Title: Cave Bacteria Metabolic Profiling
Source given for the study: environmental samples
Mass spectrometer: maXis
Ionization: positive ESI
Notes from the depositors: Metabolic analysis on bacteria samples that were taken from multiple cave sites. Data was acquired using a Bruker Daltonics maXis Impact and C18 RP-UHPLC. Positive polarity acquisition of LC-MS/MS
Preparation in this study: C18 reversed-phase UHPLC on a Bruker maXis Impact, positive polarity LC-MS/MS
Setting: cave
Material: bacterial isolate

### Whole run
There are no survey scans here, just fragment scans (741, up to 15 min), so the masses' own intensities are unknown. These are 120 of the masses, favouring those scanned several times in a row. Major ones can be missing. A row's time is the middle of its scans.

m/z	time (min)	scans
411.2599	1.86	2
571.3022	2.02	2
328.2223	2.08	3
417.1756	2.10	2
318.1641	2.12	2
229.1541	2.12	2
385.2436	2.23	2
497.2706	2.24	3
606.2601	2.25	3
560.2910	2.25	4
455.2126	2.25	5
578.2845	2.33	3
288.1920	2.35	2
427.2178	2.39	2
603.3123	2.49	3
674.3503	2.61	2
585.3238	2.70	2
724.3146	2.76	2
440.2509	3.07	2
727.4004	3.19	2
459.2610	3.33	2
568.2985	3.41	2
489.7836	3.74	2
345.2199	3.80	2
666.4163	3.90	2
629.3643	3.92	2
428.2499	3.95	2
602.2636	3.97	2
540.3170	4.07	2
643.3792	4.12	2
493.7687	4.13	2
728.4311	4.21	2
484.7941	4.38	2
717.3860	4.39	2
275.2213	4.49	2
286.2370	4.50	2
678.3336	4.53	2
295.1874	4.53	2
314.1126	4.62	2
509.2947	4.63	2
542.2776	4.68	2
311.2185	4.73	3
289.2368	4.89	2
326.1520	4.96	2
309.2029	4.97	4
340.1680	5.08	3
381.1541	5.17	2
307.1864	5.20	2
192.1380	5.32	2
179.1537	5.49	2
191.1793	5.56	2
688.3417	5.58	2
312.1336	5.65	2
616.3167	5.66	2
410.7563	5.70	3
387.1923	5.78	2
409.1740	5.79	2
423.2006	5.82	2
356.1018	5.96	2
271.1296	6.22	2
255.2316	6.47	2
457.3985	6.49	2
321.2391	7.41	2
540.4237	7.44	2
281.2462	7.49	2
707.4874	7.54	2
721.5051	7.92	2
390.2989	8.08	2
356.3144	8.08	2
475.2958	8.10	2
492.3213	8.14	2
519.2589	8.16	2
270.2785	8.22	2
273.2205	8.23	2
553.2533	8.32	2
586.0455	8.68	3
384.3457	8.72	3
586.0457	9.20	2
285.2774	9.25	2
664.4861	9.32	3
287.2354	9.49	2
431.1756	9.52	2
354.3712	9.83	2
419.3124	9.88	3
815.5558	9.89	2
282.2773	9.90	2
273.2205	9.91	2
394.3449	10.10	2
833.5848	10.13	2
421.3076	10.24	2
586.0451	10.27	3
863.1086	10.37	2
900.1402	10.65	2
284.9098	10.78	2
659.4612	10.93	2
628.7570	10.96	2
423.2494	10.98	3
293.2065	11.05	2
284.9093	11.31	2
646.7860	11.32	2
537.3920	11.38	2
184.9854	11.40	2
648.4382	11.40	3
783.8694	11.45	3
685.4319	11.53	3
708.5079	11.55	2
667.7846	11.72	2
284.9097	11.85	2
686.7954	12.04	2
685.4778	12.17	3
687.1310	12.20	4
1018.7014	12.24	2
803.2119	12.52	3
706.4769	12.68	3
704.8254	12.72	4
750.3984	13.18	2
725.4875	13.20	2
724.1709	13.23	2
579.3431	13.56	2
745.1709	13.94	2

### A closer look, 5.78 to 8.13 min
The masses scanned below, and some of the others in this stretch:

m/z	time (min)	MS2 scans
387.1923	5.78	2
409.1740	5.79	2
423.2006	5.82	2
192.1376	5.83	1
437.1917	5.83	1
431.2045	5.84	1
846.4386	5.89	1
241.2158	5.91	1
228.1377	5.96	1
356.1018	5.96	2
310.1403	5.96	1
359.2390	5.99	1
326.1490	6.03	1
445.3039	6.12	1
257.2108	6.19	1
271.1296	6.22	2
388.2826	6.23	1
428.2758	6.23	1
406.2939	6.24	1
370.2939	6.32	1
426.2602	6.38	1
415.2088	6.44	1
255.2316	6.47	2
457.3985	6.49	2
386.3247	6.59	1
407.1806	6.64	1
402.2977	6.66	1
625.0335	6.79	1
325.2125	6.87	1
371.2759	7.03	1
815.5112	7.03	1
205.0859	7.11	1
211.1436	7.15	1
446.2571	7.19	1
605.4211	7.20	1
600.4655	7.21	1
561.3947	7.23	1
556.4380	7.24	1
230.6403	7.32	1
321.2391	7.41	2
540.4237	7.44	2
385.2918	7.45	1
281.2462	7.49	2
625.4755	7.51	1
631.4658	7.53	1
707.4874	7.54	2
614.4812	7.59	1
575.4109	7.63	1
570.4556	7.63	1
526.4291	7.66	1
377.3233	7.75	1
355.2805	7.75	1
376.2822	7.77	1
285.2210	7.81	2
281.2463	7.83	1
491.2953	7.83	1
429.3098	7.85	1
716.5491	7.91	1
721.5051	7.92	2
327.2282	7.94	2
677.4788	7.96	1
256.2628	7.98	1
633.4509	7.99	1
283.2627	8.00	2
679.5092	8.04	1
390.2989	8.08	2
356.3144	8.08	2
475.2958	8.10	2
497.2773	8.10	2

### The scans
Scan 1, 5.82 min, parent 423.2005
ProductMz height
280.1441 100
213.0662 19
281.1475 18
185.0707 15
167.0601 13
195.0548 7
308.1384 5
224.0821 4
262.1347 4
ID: Tentatively CC(C)CC(NC(=O)c1cc2c(cn1)[nH]c1ccccc12)C(=O)N1CCCC1C(=O)O or a related isomer (C23H26N4O4, [M+H]+). Class: Carboxylic acids and derivatives.
Assigned peaks:
  308.1384 = C18H18N3O2+
  280.1441 = C17H18N3O+
  224.0821 = C13H10N3O+
  213.0662 = C12H9N2O2+
  195.0548 = C12H7N2O+
  185.0707 = C11H9N2O+
  167.0601 = C11H7N2+

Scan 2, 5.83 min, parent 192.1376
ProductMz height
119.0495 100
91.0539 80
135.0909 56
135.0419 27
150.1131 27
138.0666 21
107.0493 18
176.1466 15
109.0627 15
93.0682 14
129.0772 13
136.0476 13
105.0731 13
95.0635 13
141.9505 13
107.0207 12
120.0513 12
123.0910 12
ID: C12H18NO+; most likely C12H17NO as [M+H]+. No structure assigned. Much of the strong signal is not assigned to this ion.

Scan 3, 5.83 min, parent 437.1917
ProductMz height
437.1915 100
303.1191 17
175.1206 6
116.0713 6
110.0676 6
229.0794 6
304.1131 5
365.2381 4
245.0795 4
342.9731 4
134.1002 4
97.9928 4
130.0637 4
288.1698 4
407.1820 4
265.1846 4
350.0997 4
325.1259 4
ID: Mass differences fit CH2O to 407.1820. Fragments with one fitting formula: 116.0713 C5H10NO2+. Formula: undetermined. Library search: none.

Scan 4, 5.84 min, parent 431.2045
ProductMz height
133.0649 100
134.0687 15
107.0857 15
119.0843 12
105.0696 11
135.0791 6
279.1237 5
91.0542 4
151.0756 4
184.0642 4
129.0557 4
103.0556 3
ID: Best ion formula, uncertain: C24H31O7+. A better scan would help confirm this.
Assigned peaks:
  279.1237 = C15H19O5+
  151.0756 = C9H11O2+
  135.0791 = C9H11O+
  133.0649 = C9H9O+
  119.0843 = C9H11+
  107.0857 = C8H11+
  105.0696 = C8H9+
  91.0542 = C7H7+

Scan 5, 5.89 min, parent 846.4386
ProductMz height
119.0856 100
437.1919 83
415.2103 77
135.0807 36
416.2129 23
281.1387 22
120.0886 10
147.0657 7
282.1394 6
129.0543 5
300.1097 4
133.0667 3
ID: Best ion formula, uncertain: C48H64NO12+. Another ion of the same compound would help confirm this.
Assigned peaks:
  281.1387 = C15H21O5+
  147.0657 = C6H11O4+
  135.0807 = C9H11O+
  129.0543 = C6H9O3+
  119.0856 = C9H11+

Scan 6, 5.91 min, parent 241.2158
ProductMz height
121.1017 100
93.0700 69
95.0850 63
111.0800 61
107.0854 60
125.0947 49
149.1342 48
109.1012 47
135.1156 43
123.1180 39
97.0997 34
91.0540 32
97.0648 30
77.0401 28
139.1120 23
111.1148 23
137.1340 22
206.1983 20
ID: C15H29O2+; most likely C15H28O2 as [M+H]+. No structure assigned.
Assigned peaks:
  139.1120 = C9H15O+
  137.1340 = C10H17+
  125.0947 = C8H13O+
  123.1180 = C9H15+
  121.1017 = C9H13+
  111.0800 = C7H11O+
  109.1012 = C8H13+
  107.0854 = C8H11+
  97.0997 = C7H13+
  97.0648 = C6H9O+
  95.0850 = C7H11+
  93.0700 = C7H9+
  91.0540 = C7H7+
  77.0401 = C6H5+

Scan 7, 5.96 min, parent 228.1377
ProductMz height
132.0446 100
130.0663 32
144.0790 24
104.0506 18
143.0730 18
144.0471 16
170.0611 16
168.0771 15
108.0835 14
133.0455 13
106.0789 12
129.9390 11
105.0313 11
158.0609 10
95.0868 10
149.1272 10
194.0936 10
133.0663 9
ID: Best ion formula, uncertain: C15H18NO+.
Assigned peaks:
  170.0611 = C11H8NO+ (C4H10 lost)
  158.0609 = C10H8NO+ (C5H10 lost)
  144.0790 = C10H10N+ (C5H8O lost)
  133.0663 = C9H9O+ (C6H9N lost)
  132.0446 = C8H6NO+ (C7H12 lost)
  130.0663 = C9H8N+ (C6H10O lost)
  104.0506 = C7H6N+
  95.0868 = C7H11+

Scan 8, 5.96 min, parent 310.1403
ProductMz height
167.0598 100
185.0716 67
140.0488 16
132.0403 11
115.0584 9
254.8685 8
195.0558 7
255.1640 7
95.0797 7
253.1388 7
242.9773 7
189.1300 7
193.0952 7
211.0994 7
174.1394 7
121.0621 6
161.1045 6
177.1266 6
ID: Ranked ion formulas (unconfirmed): C14H20N3O5+, score 0.18. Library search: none.

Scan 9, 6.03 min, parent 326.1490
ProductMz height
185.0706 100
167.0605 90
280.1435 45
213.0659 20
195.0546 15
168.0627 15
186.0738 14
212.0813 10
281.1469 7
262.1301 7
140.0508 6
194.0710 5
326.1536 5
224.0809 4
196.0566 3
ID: C18H20N3O3+; most likely C18H19N3O3 as [M+H]+. No structure assigned.
Chance of each structure for C18H19N3O3 [M+H]+:
  CCC(C)C(NC(=O)c1cc2c(cn1)[nH]c1ccccc12)C(=O)O: 0.12
  CCC(C)C(NC(=O)c1nccc2c1[nH]c1ccccc12)C(=O)O (in silico): 0.09
  CC(C)CC(NC(=O)c1cc2c(cn1)[nH]c1ccccc12)C(=O)O: 0.05
  none of these: 0.74
Assigned peaks:
  326.1536 = C18H20N3O3+ precursor
  280.1435 = C17H18N3O+ (CH2O2 lost)
  224.0809 = C13H10N3O+
  213.0659 = C12H9N2O2+
  212.0813 = C12H10N3O+
  195.0546 = C12H7N2O+
  194.0710 = C12H8N3+
  185.0706 = C11H9N2O+
  167.0605 = C11H7N2+
  140.0508 = C10H6N+

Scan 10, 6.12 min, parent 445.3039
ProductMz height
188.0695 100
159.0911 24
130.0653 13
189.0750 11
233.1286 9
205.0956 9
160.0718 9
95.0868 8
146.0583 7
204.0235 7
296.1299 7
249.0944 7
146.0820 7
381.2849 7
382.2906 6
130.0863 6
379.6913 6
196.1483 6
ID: Best ion formula, uncertain: C26H41N2O4+.
Chance of each structure for C26H40N2O4 [M+H]+:
  CCCCCCCCCCCCC(O)CC(=O)NC(Cc1c[nH]c2ccccc12)C(=O)O (in silico): 0.13
  none of these: 0.87
Assigned peaks:
  233.1286 = C13H17N2O2+
  205.0956 = C11H13N2O2+
  188.0695 = C11H10NO2+
  159.0911 = C10H11N2+
  146.0820 = C6H12NO3+
  130.0863 = C6H12NO2+
  130.0653 = C9H8N+
  95.0868 = C7H11+

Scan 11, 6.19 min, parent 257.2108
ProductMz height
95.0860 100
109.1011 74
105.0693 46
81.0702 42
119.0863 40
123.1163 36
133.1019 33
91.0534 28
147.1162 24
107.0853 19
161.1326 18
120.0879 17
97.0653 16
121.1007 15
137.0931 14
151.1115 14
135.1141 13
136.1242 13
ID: Ion formula C15H29O3+; adduct and structure open.
Assigned peaks:
  161.1326 = C12H17+
  133.1019 = C10H13+
  123.1163 = C9H15+
  121.1007 = C9H13+
  119.0863 = C9H11+
  109.1011 = C8H13+
  107.0853 = C8H11+
  105.0693 = C8H9+
  97.0653 = C6H9O+
  95.0860 = C7H11+
  91.0534 = C7H7+
  81.0702 = C6H9+

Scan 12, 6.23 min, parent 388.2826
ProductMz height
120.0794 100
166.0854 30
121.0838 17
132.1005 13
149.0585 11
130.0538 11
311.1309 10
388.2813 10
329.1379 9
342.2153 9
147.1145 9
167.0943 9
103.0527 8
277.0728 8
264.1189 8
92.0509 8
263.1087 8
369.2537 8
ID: C24H38NO3+; most likely C24H37NO3 as [M+H]+. No structure assigned. Class: Carboxylic acids and derivatives.
Assigned peaks:
  388.2813 = C24H38NO3+ precursor
  166.0854 = C9H12NO2+
  149.0585 = C9H9O2+
  132.1005 = C6H14NO2+
  120.0794 = C8H10N+
  103.0527 = C8H7+
  92.0509 = C6H6N+

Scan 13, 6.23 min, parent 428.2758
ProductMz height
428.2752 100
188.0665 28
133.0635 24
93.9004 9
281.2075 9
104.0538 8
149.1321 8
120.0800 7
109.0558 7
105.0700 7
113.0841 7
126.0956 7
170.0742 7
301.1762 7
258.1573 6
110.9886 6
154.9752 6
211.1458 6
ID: Best ion formula, uncertain: C24H39NNaO4+. Another ion of the same compound would help confirm this.
Assigned peaks:
  428.2752 = C24H39NNaO4+ precursor
  301.1762 = C17H26NaO3+
  281.2075 = C15H30NaO3+
  188.0665 = C9H11NNaO2+
  149.1321 = C11H17+
  105.0700 = C8H9+

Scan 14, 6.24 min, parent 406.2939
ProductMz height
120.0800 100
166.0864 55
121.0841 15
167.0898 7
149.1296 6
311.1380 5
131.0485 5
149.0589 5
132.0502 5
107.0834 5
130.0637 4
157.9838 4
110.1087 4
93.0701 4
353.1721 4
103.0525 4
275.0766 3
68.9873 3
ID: C24H40NO4+; most likely C24H39NO4 as [M+H]+. No structure assigned. Class: Carboxylic acids and derivatives.
Assigned peaks:
  166.0864 = C9H12NO2+
  149.0589 = C9H9O2+
  131.0485 = C9H7O+
  130.0637 = C9H8N+
  120.0800 = C8H10N+

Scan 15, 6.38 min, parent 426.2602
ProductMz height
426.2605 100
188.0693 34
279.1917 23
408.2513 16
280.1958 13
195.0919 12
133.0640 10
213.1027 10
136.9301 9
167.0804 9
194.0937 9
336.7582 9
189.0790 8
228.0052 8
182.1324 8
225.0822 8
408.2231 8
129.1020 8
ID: Best ion formula, uncertain: C24H37NNaO4+. Another ion of the same compound would help confirm this.
Assigned peaks:
  426.2605 = C24H37NNaO4+ precursor
  408.2513 = C24H35NNaO3+ (H2O lost)
  279.1917 = C15H28NaO3+
  194.0937 = C12H13NNa+

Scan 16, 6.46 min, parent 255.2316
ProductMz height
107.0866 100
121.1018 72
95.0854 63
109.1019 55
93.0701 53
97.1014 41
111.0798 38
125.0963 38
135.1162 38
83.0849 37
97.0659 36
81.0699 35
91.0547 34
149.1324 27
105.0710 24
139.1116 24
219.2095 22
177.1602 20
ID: Ion formula C16H31O2+; adduct and structure open. Class: Fatty Acyls.
Assigned peaks:
  219.2095 = C16H27+ (2 H2O lost)
  139.1116 = C9H15O+
  135.1162 = C10H15+
  125.0963 = C8H13O+
  121.1018 = C9H13+
  111.0798 = C7H11O+
  109.1019 = C8H13+
  107.0866 = C8H11+
  105.0710 = C8H9+
  97.1014 = C7H13+
  97.0659 = C6H9O+
  95.0854 = C7H11+
  93.0701 = C7H9+
  91.0547 = C7H7+
  83.0849 = C6H11+
  81.0699 = C6H9+

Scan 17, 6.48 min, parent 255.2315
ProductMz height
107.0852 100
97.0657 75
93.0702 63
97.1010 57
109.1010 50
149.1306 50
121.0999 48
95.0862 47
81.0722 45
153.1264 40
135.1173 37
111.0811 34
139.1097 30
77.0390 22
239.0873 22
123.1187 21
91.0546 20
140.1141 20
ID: Ion formula C16H31O2+; adduct and structure open.
Assigned peaks:
  153.1264 = C10H17O+
  135.1173 = C10H15+
  123.1187 = C9H15+
  121.0999 = C9H13+
  111.0811 = C7H11O+
  109.1010 = C8H13+
  107.0852 = C8H11+
  97.1010 = C7H13+
  97.0657 = C6H9O+
  95.0862 = C7H11+
  93.0702 = C7H9+
  91.0546 = C7H7+
  77.0390 = C6H5+

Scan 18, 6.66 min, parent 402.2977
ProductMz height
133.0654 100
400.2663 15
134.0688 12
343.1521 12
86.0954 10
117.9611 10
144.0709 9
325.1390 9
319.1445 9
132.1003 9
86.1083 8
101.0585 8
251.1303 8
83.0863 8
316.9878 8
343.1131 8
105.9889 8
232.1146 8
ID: Fragments with one fitting formula: 86.0954 C5H12N+, 83.0863 C6H11+. Formula: undetermined. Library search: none.

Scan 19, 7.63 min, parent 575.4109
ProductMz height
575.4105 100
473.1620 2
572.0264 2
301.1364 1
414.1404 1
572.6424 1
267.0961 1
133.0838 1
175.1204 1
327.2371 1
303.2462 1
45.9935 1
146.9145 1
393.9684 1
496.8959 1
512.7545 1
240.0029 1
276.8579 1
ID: Best ion formula, uncertain: C29H60NaO9+. Another ion of the same compound would help confirm this.

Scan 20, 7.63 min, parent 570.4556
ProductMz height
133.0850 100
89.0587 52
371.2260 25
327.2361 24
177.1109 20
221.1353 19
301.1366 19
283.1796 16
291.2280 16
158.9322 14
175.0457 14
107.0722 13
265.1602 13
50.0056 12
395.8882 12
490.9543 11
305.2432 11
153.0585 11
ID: C29H64NO9+; most likely C29H60O9 as [M+NH4]+. No structure assigned. Class: Organooxygen compounds. A better scan would help confirm this.
Chance of each structure for C29H60O9 [M+NH4]+:
  CCCCCCCCCCCC(C)OCCOCCOCCOCCOCCOCCOCCOCCO: 0.22
  CCCCCCCCCCCCCOCCOCCOCCOCCOCCOCCOCCOCCO: 0.15
  none of these: 0.63
Assigned peaks:
  371.2260 = C16H35O9+
  221.1353 = C17H17+
  177.1109 = C8H17O4+
  133.0850 = C6H13O3+
  89.0587 = C4H9O2+

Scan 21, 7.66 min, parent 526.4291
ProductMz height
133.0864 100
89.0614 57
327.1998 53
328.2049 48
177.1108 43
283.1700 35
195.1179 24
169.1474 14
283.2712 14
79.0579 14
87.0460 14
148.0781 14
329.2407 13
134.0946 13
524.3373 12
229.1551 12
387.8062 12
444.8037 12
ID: Ion formula C27H60NO8+; adduct and structure open. A better scan would help confirm this.

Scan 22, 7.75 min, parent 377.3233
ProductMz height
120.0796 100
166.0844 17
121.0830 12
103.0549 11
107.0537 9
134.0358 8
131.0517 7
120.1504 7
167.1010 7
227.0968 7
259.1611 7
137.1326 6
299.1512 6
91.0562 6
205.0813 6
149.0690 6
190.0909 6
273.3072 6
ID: Ranked ion formulas (unconfirmed): C21H45O5+, score 0.09. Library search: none.

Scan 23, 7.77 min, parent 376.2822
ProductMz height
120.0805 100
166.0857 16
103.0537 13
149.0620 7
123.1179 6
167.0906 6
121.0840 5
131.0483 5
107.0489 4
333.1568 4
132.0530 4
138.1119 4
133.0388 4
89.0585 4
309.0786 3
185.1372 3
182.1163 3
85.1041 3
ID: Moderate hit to N-Tetradecanoylphenylalanine, CCCCCCCCCCCCCC(=O)NC(Cc1ccccc1)C(=O)O; C23H37NO3 as [M+H]+. The formula is firmer than the structure. Chain isomers are possible.
Assigned peaks:
  166.0857 = C9H12NO2+
  131.0483 = C9H7O+
  120.0805 = C8H10N+
  107.0489 = C7H7O+
  103.0537 = C8H7+

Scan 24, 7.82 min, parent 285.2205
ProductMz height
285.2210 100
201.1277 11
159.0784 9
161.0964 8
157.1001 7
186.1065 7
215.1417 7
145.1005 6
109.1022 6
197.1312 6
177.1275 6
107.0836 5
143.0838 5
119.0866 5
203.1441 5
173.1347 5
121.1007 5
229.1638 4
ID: Best ion formula, uncertain: C20H29O+.
Assigned peaks:
  285.2210 = C20H29O+ precursor
  215.1417 = C15H19O+ (C5H10 lost)
  203.1441 = C14H19O+ (C6H10 lost)
  201.1277 = C14H17O+ (C6H12 lost)
  197.1312 = C15H17+ (C5H12O lost)
  177.1275 = C12H17O+
  173.1347 = C13H17+
  161.0964 = C11H13O+
  157.1001 = C12H13+
  145.1005 = C11H13+
  143.0838 = C11H11+
  121.1007 = C9H13+
  119.0866 = C9H11+
  109.1022 = C8H13+

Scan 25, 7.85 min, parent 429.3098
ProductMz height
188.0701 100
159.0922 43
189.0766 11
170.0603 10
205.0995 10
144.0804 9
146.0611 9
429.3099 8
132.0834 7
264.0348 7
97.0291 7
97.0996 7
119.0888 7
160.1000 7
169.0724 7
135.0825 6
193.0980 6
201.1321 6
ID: C26H41N2O3+; most likely C26H40N2O3 as [M+H]+. No structure assigned. Class: Carboxylic acids and derivatives.
Chance of each structure for C26H40N2O3 [M+H]+:
  3-(1H-indol-3-yl)-2-(pentadecanoylamino)propanoic acid, CCCCCCCCCCCCCCC(=O)NC(Cc1c[nH]c2ccccc12)C(=O)O (in silico): 0.16
  none of these: 0.84
Assigned peaks:
  429.3099 = C26H41N2O3+ precursor
  193.0980 = C10H13N2O2+
  188.0701 = C11H10NO2+
  170.0603 = C11H8NO+
  159.0922 = C10H11N2+
  146.0611 = C9H8NO+
  144.0804 = C10H10N+
  97.0996 = C7H13+
  97.0291 = C5H5O2+

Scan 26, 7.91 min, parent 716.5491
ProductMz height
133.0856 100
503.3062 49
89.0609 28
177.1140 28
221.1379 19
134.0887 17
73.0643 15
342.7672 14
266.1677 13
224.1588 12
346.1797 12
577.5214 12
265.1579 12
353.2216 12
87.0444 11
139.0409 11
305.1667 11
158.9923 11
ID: Best ion formula, uncertain: C36H78NO12+. The call may need more than this one scan.
Chance of each structure for C36H74O12 [M+NH4]+:
  CCCCCCCCCCCCCCOCCOCCOCCOCCOCCOCCOCCOCCOCCOCCOCCO: 0.21
  none of these: 0.79
Assigned peaks:
  503.3062 = C22H47O12+
  265.1579 = C19H21O+
  221.1379 = C10H21O5+
  177.1140 = C8H17O4+
  158.9923 = C5H3O6+
  139.0409 = C7H7O3+
  133.0856 = C6H13O3+
  89.0609 = C4H9O2+
  87.0444 = C4H7O2+
  73.0643 = C4H9O+

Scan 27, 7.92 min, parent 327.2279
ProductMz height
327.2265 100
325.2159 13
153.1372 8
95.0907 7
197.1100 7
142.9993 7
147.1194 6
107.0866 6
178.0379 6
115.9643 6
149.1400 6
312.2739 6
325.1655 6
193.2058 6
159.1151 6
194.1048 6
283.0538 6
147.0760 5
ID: Ion formula C20H32NaO2+; adduct and structure open. Another ion of the same compound would help confirm this.

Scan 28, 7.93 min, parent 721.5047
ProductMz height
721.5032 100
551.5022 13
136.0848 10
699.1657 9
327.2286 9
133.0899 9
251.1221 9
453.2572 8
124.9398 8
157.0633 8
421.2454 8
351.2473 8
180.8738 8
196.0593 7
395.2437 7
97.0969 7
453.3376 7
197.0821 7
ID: Best ion formula, uncertain: C38H74O10P+. A better scan would help confirm this.

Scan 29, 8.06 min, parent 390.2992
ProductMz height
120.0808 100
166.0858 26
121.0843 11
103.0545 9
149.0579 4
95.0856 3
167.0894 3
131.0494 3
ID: [M+H]+ of Phe-C15:0 (C24H39NO3); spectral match. CCCCCCCCCCCCCCC(=O)NC(Cc1ccccc1)C(=O)O Chain, branch and double-bond positions are not determined.
Assigned peaks:
  166.0858 = C9H12NO2+
  149.0579 = C9H9O2+
  131.0494 = C9H7O+
  120.0808 = C8H10N+
  103.0545 = C8H7+
  95.0856 = C7H11+

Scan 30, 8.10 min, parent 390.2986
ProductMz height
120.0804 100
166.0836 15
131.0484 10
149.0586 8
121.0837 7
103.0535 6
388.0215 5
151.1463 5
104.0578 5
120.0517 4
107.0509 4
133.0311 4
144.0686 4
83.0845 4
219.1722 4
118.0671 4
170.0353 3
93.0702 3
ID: Tentative: Phe-C15:0 (C24H39NO3, [M+H]+), CCCCCCCCCCCCCCC(=O)NC(Cc1ccccc1)C(=O)O, or a close isomer. The spectrum does not place double bonds or branches.
Assigned peaks:
  149.0586 = C9H9O2+
  131.0484 = C9H7O+
  120.0804 = C8H10N+
  107.0509 = C7H7O+
  103.0535 = C8H7+

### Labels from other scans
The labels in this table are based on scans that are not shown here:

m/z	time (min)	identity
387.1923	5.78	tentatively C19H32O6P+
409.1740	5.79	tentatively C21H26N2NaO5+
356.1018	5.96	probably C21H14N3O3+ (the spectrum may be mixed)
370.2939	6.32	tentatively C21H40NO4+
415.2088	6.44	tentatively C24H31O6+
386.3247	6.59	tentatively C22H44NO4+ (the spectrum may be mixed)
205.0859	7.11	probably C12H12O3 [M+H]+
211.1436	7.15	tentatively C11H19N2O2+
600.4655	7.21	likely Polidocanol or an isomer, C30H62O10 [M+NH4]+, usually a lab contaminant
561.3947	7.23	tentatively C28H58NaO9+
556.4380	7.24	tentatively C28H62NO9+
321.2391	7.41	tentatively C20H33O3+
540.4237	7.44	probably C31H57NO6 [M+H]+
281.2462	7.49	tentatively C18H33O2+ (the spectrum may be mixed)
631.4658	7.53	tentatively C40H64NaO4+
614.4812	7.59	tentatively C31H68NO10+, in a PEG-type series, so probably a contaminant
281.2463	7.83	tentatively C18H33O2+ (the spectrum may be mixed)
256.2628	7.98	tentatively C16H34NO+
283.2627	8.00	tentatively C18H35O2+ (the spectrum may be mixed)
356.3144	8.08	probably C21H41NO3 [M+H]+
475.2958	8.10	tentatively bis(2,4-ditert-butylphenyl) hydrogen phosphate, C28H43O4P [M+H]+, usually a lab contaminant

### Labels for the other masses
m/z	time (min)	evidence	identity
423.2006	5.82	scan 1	tentatively CC(C)CC(NC(=O)c1cc2c(cn1)[nH]c1ccccc12)C(=O)N1CCCC1C(=O)O or an isomer, C23H26N4O4 [M+H]+
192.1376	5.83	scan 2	probably C12H17NO [M+H]+ (the spectrum may be mixed)
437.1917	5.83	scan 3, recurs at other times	no label (perhaps background, or a peak's tail)
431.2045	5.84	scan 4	tentatively C24H31O7+
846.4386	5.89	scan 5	tentatively C48H64NO12+
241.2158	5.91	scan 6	probably C15H28O2 [M+H]+
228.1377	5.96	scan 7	tentatively C15H18NO+
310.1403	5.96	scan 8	no label
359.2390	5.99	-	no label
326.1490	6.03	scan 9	probably C18H19N3O3 [M+H]+
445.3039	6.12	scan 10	tentatively C26H41N2O4+
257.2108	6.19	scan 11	C15H29O3+
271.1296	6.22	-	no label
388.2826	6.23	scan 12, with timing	probably [M+H-H2O]+ of the molecule that gives 406.2939 (C24H39NO4)
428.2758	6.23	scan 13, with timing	probably [M+Na]+ of the molecule that gives 406.2939 (C24H39NO4)
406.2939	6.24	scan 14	probably C24H39NO4 [M+H]+
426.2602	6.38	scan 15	tentatively C24H37NNaO4+
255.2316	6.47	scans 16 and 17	C16H31O2+
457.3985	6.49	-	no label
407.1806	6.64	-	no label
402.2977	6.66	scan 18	no label
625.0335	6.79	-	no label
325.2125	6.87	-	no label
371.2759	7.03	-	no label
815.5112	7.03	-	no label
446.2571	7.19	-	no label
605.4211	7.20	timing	probably [M+Na]+ of the molecule that gives 600.4655 (likely Polidocanol or an isomer), usually a lab contaminant
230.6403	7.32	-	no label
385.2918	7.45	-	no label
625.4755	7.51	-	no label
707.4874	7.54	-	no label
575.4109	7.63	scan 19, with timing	probably [M+Na]+ of the molecule that gives 570.4556 (C29H60O9), in a PEG-type series, so probably a contaminant
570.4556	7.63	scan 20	probably C29H60O9 [M+NH4]+, in a PEG-type series, so probably a contaminant
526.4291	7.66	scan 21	probably C27H60NO8+, in a PEG-type series, so probably a contaminant
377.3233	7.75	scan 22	no label
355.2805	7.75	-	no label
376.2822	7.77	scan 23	tentatively N-Tetradecanoylphenylalanine or an isomer, C23H37NO3 [M+H]+
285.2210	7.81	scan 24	tentatively C20H29O+
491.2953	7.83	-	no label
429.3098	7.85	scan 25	probably C26H40N2O3 [M+H]+
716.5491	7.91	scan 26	tentatively C36H78NO12+
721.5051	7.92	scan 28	tentatively C38H74O10P+
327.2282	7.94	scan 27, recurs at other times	probably C20H32NaO2+ (perhaps background, or a peak's tail)
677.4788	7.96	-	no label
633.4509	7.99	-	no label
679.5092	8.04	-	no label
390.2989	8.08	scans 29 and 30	putatively Phe-C15:0 or an isomer, C24H39NO3 [M+H]+
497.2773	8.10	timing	probably [M+Na]+ of the molecule that gives 475.2958 (C28H43O4P), usually a lab contaminant

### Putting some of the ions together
- At 6.24 min, 3 masses probably come from one molecule, C24H39NO4: 406.2939 [M+H]+, 428.2758 [M+Na]+ and 388.2826 [M+H-H2O]+.
- At 7.21 min, 2 masses probably come from one molecule, likely Polidocanol or an isomer (C30H62O10), usually a lab contaminant: 600.4655 [M+NH4]+ and 605.4211 [M+Na]+.
- At 7.63 min, 2 masses probably come from one molecule, C29H60O9, in a PEG-type series, so probably a contaminant: 570.4556 [M+NH4]+ and 575.4109 [M+Na]+.
- At 8.10 min, 2 masses probably come from one molecule, tentatively bis(2,4-ditert-butylphenyl) hydrogen phosphate (C28H43O4P), usually a lab contaminant: 475.2958 [M+H]+ and 497.2773 [M+Na]+.